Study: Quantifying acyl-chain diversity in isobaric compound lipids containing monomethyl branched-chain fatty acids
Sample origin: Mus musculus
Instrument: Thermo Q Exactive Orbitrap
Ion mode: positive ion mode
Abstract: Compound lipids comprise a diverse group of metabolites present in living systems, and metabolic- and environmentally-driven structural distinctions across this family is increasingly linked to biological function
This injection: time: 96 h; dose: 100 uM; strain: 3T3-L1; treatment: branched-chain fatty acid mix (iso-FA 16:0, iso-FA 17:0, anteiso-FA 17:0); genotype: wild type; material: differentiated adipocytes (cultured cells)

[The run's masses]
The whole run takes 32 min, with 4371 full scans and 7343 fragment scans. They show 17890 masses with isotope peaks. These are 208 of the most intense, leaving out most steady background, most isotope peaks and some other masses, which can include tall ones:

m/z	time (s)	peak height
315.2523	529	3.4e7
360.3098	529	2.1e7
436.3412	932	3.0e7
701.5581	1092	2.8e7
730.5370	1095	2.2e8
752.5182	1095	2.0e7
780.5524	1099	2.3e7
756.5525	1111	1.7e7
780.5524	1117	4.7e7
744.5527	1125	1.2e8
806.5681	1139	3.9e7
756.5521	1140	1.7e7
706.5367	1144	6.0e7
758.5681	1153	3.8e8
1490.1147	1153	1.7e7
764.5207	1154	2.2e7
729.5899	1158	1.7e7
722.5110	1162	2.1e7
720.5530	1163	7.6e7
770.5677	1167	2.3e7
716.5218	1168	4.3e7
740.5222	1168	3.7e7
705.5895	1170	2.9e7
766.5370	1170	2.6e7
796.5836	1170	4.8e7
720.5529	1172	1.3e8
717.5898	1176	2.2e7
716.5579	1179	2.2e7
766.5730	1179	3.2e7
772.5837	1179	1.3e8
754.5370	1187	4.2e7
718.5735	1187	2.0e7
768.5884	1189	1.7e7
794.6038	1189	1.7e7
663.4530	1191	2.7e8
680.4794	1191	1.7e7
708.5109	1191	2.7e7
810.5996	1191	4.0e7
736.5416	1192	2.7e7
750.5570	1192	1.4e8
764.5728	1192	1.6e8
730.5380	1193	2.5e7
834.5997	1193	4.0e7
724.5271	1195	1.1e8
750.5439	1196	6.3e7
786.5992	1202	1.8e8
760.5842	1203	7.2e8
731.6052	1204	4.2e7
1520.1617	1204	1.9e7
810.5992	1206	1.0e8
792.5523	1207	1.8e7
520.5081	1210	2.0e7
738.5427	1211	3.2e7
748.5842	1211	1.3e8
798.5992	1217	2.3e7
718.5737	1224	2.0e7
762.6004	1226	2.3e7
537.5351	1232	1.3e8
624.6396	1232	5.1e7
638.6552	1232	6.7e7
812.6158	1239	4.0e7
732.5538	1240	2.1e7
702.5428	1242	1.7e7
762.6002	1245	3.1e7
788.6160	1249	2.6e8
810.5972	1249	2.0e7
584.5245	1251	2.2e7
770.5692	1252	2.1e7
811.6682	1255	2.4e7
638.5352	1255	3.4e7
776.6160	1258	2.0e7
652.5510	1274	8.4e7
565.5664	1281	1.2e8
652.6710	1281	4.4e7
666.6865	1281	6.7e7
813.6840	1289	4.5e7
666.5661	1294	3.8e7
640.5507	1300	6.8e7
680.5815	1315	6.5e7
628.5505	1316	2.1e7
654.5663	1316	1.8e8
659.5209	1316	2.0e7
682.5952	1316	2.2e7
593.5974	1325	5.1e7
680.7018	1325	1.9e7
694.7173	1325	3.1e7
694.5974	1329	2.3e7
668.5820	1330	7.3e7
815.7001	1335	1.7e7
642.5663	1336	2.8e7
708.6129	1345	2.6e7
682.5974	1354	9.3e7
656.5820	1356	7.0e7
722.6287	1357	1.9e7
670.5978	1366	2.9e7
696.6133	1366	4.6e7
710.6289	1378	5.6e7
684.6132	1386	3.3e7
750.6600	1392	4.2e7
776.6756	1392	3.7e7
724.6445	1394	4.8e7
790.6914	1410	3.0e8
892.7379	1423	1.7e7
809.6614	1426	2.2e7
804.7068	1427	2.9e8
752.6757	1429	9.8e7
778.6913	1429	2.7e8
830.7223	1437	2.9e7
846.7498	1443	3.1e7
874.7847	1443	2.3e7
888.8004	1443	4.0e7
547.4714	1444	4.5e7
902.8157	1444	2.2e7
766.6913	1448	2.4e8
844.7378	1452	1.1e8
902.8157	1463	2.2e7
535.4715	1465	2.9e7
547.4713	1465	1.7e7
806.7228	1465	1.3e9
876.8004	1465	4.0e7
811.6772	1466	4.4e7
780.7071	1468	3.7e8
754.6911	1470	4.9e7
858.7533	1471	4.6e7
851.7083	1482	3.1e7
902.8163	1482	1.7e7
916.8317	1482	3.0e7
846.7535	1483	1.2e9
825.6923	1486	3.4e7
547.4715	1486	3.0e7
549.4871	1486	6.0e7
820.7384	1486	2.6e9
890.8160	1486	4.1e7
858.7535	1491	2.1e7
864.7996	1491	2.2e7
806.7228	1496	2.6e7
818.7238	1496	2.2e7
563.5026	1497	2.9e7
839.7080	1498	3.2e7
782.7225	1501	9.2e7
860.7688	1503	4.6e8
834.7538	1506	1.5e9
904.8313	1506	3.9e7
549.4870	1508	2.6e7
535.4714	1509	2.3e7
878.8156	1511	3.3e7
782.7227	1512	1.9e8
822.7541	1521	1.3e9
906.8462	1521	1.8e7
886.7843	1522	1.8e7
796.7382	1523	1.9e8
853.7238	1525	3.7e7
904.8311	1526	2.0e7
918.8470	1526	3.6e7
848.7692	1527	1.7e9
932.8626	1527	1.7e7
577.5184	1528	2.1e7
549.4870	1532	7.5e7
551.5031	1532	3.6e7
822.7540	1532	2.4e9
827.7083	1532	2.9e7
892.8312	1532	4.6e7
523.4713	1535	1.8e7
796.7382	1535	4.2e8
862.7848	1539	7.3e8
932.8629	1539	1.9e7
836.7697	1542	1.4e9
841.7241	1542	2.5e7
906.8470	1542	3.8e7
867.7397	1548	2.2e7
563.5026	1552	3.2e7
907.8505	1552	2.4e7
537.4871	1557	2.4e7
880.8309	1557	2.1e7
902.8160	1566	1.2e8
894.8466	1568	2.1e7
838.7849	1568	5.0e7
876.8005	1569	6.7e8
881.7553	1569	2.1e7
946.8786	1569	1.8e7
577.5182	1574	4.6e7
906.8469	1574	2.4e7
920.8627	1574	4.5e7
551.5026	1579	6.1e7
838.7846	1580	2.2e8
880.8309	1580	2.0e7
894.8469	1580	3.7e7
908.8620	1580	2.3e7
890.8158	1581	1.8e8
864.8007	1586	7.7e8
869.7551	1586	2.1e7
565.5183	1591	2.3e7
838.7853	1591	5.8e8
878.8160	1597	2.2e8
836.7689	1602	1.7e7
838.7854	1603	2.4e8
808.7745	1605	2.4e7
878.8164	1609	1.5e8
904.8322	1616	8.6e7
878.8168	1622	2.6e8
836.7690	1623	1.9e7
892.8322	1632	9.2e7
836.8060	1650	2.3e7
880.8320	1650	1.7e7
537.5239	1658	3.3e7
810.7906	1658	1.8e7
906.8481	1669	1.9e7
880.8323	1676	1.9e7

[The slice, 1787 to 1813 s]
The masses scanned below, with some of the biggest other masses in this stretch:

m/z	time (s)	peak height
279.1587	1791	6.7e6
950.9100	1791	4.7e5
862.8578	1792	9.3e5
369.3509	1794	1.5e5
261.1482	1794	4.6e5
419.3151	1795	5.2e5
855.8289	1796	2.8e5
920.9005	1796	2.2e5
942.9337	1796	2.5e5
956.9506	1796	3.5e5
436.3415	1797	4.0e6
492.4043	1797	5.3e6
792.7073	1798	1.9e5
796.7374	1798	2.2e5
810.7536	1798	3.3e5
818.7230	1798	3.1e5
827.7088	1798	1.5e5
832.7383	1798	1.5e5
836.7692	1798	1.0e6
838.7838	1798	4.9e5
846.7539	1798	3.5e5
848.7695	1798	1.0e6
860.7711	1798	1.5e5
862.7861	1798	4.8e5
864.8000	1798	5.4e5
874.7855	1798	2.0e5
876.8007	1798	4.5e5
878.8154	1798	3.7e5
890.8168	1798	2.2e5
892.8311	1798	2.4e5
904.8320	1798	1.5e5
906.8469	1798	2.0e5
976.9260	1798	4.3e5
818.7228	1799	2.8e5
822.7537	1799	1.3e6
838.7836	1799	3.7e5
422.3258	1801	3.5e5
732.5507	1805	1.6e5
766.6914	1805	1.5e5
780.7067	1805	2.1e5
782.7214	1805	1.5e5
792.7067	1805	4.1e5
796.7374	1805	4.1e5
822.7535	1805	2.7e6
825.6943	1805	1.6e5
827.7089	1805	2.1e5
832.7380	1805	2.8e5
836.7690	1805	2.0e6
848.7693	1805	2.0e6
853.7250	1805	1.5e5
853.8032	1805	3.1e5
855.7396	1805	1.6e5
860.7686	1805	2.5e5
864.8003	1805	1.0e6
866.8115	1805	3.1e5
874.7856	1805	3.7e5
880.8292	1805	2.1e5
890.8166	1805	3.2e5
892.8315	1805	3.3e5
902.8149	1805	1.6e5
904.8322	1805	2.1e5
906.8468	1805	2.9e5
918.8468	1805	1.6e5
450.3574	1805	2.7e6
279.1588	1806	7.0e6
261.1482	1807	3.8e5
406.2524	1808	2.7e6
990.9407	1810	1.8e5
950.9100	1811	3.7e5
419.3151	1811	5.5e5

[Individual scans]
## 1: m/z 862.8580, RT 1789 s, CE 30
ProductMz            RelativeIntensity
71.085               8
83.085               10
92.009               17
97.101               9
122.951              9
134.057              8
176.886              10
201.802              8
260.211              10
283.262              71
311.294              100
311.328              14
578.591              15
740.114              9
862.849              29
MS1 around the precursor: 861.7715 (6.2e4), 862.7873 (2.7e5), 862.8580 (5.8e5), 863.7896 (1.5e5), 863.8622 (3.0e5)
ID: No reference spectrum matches. No formula scored well. Small ions: 97.101 C7H13+, 83.085 C6H11+, 71.085 C5H11+.

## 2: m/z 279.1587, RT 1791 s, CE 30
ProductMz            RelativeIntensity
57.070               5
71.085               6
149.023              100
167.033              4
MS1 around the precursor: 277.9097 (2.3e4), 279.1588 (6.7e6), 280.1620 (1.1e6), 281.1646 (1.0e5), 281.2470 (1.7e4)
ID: [M+H]+ of C16H22O4; best candidate, uncertain: MEHP, CCCCC(CC)COC(=O)c1ccccc1C(=O)O. Confidence 0.67. Likely class: Benzene and substituted derivatives.
Peak assignments:
  57.070 = C4H9+
  71.085 = C5H11+
  149.023 = C8H5O3+
Structure candidates for C16H22O4 [M+H]+, most likely first:
  MEHP, CCCCC(CC)COC(=O)c1ccccc1C(=O)O: 0.67
  Octyl hydrogen phthalate, CCCCCCCCOC(=O)c1ccccc1C(=O)O: 0.04
  not listed: 0.29

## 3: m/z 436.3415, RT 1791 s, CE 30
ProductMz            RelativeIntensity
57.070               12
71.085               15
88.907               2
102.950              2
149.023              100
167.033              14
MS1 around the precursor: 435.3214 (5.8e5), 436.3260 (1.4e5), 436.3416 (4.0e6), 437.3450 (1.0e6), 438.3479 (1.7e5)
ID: Likely formula C26H42O4 ([M+NH4]+, ion C26H46NO4+). Confidence 0.93. Likely class: Benzene and substituted derivatives.
Peak assignments:
  57.070 = C4H9+
  71.085 = C5H11+
  149.023 = C8H5O3+
  167.033 = C8H7O4+
Structure candidates for C26H42O4 [M+NH4]+, most likely first:
  Dinonyl phthalate, CCCCCCCCCOC(=O)c1ccccc1C(=O)OCCCCCCCCC: 0.11
  Octyl decyl phthalate, CCCCCCCCCCOC(=O)c1ccccc1C(=O)OCCCCCCCC: 0.05
  1-O-heptyl 2-O-undecyl benzene-1,2-dicarboxylate, CCCCCCCCCCCOC(=O)c1ccccc1C(=O)OCCCCCCC: 0.04
  bis(2-ethylheptyl) benzene-1,2-dicarboxylate, CCCCCC(CC)COC(=O)c1ccccc1C(=O)OCC(CC)CCCCC: 0.03
  not listed: 0.77

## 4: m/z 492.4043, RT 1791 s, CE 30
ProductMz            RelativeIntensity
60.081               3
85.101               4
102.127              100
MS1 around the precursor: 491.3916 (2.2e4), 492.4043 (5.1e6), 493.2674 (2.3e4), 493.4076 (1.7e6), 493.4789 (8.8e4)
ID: Best ion formula, uncertain: C30H54NO4+. Confidence 0.81.

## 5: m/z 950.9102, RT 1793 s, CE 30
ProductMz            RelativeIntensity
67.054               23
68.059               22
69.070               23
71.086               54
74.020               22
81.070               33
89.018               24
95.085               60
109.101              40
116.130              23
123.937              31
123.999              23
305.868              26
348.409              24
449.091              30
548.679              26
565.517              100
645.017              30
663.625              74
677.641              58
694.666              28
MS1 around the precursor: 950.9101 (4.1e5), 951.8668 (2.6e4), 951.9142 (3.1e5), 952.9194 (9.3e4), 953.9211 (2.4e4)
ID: Level 3: TG 57:0 | C60H116O6 | [M+NH4]+. Sum composition; the individual chains are not resolved.
Peak assignments:
  67.054 = C5H7+
  69.070 = C5H9+
  71.086 = C5H11+
  81.070 = C6H9+
  95.085 = C7H11+
  109.101 = C8H13+
  565.517 = C36H69O4+
  663.625 = C43H83O4+
  677.641 = C44H85O4+

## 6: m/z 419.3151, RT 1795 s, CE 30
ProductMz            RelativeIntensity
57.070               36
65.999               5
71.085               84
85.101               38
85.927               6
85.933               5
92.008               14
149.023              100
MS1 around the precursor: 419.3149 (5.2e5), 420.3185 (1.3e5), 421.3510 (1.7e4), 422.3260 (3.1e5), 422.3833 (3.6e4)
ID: Likely formula C26H42O4 ([M+H]+, ion C26H43O4+). Confidence 0.97. Likely class: Benzene and substituted derivatives.
Peak assignments:
  57.070 = C4H9+
  71.085 = C5H11+
  85.101 = C6H13+
  149.023 = C8H5O3+

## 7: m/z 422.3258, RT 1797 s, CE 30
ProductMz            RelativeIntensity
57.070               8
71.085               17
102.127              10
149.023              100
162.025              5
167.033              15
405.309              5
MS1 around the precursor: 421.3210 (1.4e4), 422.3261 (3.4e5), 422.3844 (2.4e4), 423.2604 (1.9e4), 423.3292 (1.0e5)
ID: Likely formula C25H40O4 ([M+NH4]+, ion C25H44NO4+). Confidence 0.93. Likely class: Benzene and substituted derivatives.
Peak assignments:
  57.070 = C4H9+
  71.085 = C5H11+
  149.023 = C8H5O3+
  167.033 = C8H7O4+

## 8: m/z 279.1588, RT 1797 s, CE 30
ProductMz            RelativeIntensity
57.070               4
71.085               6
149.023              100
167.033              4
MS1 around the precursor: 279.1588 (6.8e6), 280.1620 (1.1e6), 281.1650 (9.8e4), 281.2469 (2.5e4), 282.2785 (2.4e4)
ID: [M+H]+ of C16H22O4; best candidate, uncertain: MEHP, CCCCC(CC)COC(=O)c1ccccc1C(=O)O. Confidence 0.67. Likely class: Benzene and substituted derivatives.
Peak assignments:
  57.070 = C4H9+
  71.085 = C5H11+
  149.023 = C8H5O3+
  167.033 = C8H7O4+
Structure candidates for C16H22O4 [M+H]+, most likely first:
  MEHP, CCCCC(CC)COC(=O)c1ccccc1C(=O)O: 0.67
  Octyl hydrogen phthalate, CCCCCCCCOC(=O)c1ccccc1C(=O)O: 0.04
  not listed: 0.29

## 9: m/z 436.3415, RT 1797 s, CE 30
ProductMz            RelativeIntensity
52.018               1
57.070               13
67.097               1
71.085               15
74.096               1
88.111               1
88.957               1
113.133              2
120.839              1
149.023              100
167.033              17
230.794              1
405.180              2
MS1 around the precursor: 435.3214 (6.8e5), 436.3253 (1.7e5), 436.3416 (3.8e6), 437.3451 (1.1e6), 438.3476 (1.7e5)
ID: Likely formula C26H42O4 ([M+NH4]+, ion C26H46NO4+). Confidence 0.96. Likely class: Benzene and substituted derivatives.
Peak assignments:
  57.070 = C4H9+
  71.085 = C5H11+
  149.023 = C8H5O3+
  167.033 = C8H7O4+

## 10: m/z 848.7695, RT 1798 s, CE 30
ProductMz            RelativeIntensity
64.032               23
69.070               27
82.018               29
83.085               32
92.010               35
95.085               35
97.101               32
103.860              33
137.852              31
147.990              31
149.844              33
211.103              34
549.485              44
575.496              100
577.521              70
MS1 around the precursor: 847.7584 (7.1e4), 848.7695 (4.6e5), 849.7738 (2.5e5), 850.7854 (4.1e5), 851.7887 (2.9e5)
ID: The ion is C53H102NO6+.

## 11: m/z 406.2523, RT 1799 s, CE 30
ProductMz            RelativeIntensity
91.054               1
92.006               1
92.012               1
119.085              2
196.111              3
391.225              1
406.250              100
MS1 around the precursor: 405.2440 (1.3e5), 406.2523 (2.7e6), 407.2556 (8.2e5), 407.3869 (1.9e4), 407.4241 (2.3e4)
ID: [M+H]+ of C30H31N; best candidate, uncertain: diAMS, CC(C)(c1ccccc1)c1ccc(Nc2ccc(C(C)(C)c3ccccc3)cc2)cc1. Confidence 0.68. Likely class: Benzene and substituted derivatives.
Peak assignments:
  91.054 = C7H7+
  119.085 = C9H11+
  196.111 = C14H14N+
  406.250 = C30H32N+ precursor
Structure candidates for C30H31N [M+H]+, most likely first:
  diAMS, CC(C)(c1ccccc1)c1ccc(Nc2ccc(C(C)(C)c3ccccc3)cc2)cc1: 0.68
  not listed: 0.32

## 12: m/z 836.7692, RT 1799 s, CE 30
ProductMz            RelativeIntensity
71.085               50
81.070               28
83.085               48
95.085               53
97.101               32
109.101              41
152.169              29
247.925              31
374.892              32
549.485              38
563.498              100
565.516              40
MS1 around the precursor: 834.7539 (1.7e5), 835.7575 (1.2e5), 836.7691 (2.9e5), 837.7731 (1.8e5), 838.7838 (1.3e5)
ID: The ion is C52H102NO6+. Confidence 0.99. Likely class: Glycerolipids.
Peak assignments:
  71.085 = C5H11+
  81.070 = C6H9+
  83.085 = C6H11+
  95.085 = C7H11+
  97.101 = C7H13+
  109.101 = C8H13+
  549.485 = C35H65O4+
  565.516 = C36H69O4+

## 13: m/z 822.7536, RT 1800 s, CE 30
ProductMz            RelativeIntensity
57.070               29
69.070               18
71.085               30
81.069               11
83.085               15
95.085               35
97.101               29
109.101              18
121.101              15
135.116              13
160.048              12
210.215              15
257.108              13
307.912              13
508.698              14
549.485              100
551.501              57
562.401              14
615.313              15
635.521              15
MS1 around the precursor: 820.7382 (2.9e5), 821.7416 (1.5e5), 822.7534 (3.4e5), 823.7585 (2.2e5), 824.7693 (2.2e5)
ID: triacylglycerol; TG 48:1; C51H96O6; [M+NH4]+.
Peak assignments:
  57.070 = C4H9+
  69.070 = C5H9+
  71.085 = C5H11+
  81.069 = C6H9+
  83.085 = C6H11+
  95.085 = C7H11+
  97.101 = C7H13+
  109.101 = C8H13+
  121.101 = C9H13+
  135.116 = C10H15+
  549.485 = C35H65O4+
  551.501 = C35H67O4+

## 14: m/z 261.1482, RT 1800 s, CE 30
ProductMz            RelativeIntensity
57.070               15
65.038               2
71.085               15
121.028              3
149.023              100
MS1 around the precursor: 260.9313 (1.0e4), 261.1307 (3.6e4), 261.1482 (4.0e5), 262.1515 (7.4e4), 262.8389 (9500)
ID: The ion is C16H21O3+. Confidence 1.00. Likely class: Benzene and substituted derivatives.
Peak assignments:
  57.070 = C4H9+
  71.085 = C5H11+
  149.023 = C8H5O3+

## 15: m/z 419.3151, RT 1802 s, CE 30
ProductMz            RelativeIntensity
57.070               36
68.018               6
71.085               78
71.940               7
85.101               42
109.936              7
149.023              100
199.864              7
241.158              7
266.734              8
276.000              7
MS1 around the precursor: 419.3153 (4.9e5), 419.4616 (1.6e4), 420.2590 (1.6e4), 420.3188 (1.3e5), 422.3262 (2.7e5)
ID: Likely formula C26H42O4 ([M+H]+, ion C26H43O4+). Confidence 0.97. Likely class: Benzene and substituted derivatives.
Peak assignments:
  57.070 = C4H9+
  71.085 = C5H11+
  85.101 = C6H13+
  149.023 = C8H5O3+

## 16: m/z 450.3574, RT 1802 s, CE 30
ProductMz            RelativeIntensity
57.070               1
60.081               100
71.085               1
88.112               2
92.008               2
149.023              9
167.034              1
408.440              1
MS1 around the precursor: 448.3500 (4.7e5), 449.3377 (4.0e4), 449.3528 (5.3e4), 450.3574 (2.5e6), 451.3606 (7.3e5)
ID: The ion is C27H48NO4+. Confidence 0.97.
Peak assignments:
  60.081 = C3H10N+
  149.023 = C8H5O3+

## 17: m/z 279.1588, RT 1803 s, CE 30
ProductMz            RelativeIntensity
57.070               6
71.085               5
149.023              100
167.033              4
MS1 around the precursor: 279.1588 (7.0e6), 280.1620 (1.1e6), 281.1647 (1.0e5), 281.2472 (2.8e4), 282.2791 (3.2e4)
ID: [M+H]+ of C16H22O4; best candidate, uncertain: MEHP, CCCCC(CC)COC(=O)c1ccccc1C(=O)O. Confidence 0.66. Likely class: Benzene and substituted derivatives.
Peak assignments:
  57.070 = C4H9+
  71.085 = C5H11+
  149.023 = C8H5O3+
Structure candidates for C16H22O4 [M+H]+, most likely first:
  MEHP, CCCCC(CC)COC(=O)c1ccccc1C(=O)O: 0.66
  Octyl hydrogen phthalate, CCCCCCCCOC(=O)c1ccccc1C(=O)O: 0.04
  not listed: 0.30

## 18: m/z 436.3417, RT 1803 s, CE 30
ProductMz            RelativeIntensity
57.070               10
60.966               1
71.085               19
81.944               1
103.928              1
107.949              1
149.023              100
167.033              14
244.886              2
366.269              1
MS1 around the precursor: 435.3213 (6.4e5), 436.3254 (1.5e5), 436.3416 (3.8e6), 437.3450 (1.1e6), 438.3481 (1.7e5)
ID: Likely formula C26H42O4 ([M+NH4]+, ion C26H46NO4+). Confidence 0.93. Likely class: Benzene and substituted derivatives.
Peak assignments:
  57.070 = C4H9+
  71.085 = C5H11+
  149.023 = C8H5O3+
  167.033 = C8H7O4+
Structure candidates for C26H42O4 [M+NH4]+, most likely first:
  Dinonyl phthalate, CCCCCCCCCOC(=O)c1ccccc1C(=O)OCCCCCCCCC: 0.11
  Octyl decyl phthalate, CCCCCCCCCCOC(=O)c1ccccc1C(=O)OCCCCCCCC: 0.05
  1-O-heptyl 2-O-undecyl benzene-1,2-dicarboxylate, CCCCCCCCCCCOC(=O)c1ccccc1C(=O)OCCCCCCC: 0.04
  bis(2-ethylheptyl) benzene-1,2-dicarboxylate, CCCCCC(CC)COC(=O)c1ccccc1C(=O)OCC(CC)CCCCC: 0.03
  not listed: 0.77

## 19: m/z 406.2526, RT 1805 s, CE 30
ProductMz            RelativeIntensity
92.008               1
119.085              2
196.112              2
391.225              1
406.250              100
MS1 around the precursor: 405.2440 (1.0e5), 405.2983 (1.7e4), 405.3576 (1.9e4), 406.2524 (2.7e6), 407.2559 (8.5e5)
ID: [M+H]+ of C30H31N; best candidate, uncertain: diAMS, CC(C)(c1ccccc1)c1ccc(Nc2ccc(C(C)(C)c3ccccc3)cc2)cc1. Confidence 0.68. Likely class: Benzene and substituted derivatives.
Peak assignments:
  119.085 = C9H11+
  196.112 = C14H14N+
  406.250 = C30H32N+ precursor
Structure candidates for C30H31N [M+H]+, most likely first:
  diAMS, CC(C)(c1ccccc1)c1ccc(Nc2ccc(C(C)(C)c3ccccc3)cc2)cc1: 0.68
  not listed: 0.32

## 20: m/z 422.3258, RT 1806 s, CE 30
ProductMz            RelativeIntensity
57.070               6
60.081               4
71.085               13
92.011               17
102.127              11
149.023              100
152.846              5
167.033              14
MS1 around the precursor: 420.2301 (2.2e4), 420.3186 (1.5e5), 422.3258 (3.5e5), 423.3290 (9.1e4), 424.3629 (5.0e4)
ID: Likely formula C25H40O4 ([M+NH4]+, ion C25H44NO4+). Confidence 0.92. Likely class: Benzene and substituted derivatives.
Peak assignments:
  57.070 = C4H9+
  71.085 = C5H11+
  149.023 = C8H5O3+
  167.033 = C8H7O4+

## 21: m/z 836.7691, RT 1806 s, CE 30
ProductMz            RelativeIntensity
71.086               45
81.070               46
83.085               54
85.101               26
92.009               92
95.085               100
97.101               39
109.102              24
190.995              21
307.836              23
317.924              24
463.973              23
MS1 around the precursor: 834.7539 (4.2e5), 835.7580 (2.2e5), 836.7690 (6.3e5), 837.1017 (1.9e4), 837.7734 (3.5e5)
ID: Likely formula C52H98O6 ([M+NH4]+, ion C52H102NO6+). Confidence 0.94. Likely class: Glycerolipids.
Peak assignments:
  71.086 = C5H11+
  81.070 = C6H9+
  83.085 = C6H11+
  85.101 = C6H13+
  95.085 = C7H11+
  97.101 = C7H13+
  109.102 = C8H13+

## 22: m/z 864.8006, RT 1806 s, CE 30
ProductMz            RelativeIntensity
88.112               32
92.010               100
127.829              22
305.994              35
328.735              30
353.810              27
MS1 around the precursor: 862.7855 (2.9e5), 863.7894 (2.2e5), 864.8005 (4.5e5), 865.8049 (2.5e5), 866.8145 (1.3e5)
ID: Best ion formula, uncertain: C54H106NO6+. Confidence 0.81.

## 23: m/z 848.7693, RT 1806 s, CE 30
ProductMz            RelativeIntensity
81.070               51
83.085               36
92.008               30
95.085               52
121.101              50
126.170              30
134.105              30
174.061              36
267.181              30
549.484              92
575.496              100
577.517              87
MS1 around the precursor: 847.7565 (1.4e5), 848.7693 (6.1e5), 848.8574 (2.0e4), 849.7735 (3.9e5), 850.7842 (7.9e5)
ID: The ion is C53H102NO6+.

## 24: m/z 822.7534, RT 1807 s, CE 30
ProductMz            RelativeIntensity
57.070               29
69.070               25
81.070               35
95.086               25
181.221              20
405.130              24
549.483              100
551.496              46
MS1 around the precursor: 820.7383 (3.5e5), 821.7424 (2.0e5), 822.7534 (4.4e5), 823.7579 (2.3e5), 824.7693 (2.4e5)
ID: The ion is C51H100NO6+. A better scan would help confirm this.

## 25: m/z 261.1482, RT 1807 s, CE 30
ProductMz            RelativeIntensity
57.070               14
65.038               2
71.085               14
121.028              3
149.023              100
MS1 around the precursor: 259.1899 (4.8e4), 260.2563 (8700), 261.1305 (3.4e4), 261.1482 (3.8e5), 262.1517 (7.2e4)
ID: The ion is C16H21O3+. Confidence 1.00. Likely class: Benzene and substituted derivatives.
Peak assignments:
  57.070 = C4H9+
  71.085 = C5H11+
  149.023 = C8H5O3+

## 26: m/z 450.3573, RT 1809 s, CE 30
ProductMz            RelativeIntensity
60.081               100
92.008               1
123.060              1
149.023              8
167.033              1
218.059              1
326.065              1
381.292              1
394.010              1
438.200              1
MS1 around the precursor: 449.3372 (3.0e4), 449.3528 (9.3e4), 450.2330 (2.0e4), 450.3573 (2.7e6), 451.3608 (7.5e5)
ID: The ion is C27H48NO4+. Confidence 0.97.
Peak assignments:
  60.081 = C3H10N+
  149.023 = C8H5O3+

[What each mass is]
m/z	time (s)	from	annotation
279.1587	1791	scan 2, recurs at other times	tentatively MEHP, C16H22O4 [M+H]+, usually a lab contaminant (perhaps background, or a peak's tail)
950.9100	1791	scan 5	TG 57:0, C60H116O6 [M+NH4]+
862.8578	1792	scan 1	unlabelled
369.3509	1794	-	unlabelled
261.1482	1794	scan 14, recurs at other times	C16H21O3+ (perhaps background, or a peak's tail)
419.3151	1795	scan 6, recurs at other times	probably C26H42O4 [M+H]+ (perhaps background, or a peak's tail)
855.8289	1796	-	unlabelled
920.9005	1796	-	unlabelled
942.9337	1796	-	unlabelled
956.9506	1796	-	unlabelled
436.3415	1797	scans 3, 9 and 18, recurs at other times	probably C26H42O4 [M+NH4]+ (perhaps background, or a peak's tail)
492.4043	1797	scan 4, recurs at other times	tentatively C30H54NO4+ (perhaps background, or a peak's tail)
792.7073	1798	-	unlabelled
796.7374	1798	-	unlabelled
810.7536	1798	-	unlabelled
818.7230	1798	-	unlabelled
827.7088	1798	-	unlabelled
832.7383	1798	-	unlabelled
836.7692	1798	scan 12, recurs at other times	C52H102NO6+ (perhaps background, or a peak's tail)
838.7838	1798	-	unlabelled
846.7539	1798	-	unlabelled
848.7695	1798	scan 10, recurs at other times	probably C53H102NO6+ (perhaps background, or a peak's tail)
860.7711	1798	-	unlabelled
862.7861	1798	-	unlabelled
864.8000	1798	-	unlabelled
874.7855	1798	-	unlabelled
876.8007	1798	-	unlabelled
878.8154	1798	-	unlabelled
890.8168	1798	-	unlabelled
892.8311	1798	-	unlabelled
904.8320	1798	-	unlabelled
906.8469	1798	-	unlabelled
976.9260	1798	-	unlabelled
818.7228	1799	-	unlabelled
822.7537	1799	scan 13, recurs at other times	TG 48:1, C51H96O6 [M+NH4]+ (perhaps background, or a peak's tail)
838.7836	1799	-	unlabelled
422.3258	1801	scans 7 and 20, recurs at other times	probably C25H40O4 [M+NH4]+ (perhaps background, or a peak's tail)
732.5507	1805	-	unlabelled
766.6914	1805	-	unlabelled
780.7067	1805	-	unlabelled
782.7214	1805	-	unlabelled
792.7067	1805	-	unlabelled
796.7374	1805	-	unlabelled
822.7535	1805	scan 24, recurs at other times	probably C51H100NO6+ (perhaps background, or a peak's tail)
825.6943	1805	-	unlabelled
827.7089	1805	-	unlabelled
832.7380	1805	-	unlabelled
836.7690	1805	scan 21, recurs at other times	probably C52H98O6 [M+NH4]+ (perhaps background, or a peak's tail)
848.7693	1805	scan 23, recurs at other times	probably C53H102NO6+ (perhaps background, or a peak's tail)
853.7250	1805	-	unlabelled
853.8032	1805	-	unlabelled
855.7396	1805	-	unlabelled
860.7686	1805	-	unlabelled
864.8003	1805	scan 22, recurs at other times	tentatively C54H106NO6+ (perhaps background, or a peak's tail)
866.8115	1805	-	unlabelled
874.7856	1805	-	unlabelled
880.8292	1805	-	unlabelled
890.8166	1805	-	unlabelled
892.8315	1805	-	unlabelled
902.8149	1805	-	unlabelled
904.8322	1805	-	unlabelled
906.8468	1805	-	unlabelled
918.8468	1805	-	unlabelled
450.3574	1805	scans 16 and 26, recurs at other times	C27H48NO4+ (perhaps background, or a peak's tail)
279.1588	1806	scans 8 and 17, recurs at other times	tentatively MEHP, C16H22O4 [M+H]+, usually a lab contaminant (perhaps background, or a peak's tail)
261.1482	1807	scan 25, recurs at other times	C16H21O3+ (perhaps background, or a peak's tail)
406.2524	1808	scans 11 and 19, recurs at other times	tentatively diAMS, C30H31N [M+H]+, usually a lab contaminant (perhaps background, or a peak's tail)
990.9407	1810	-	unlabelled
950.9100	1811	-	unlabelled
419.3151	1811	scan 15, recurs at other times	probably C26H42O4 [M+H]+ (perhaps background, or a peak's tail)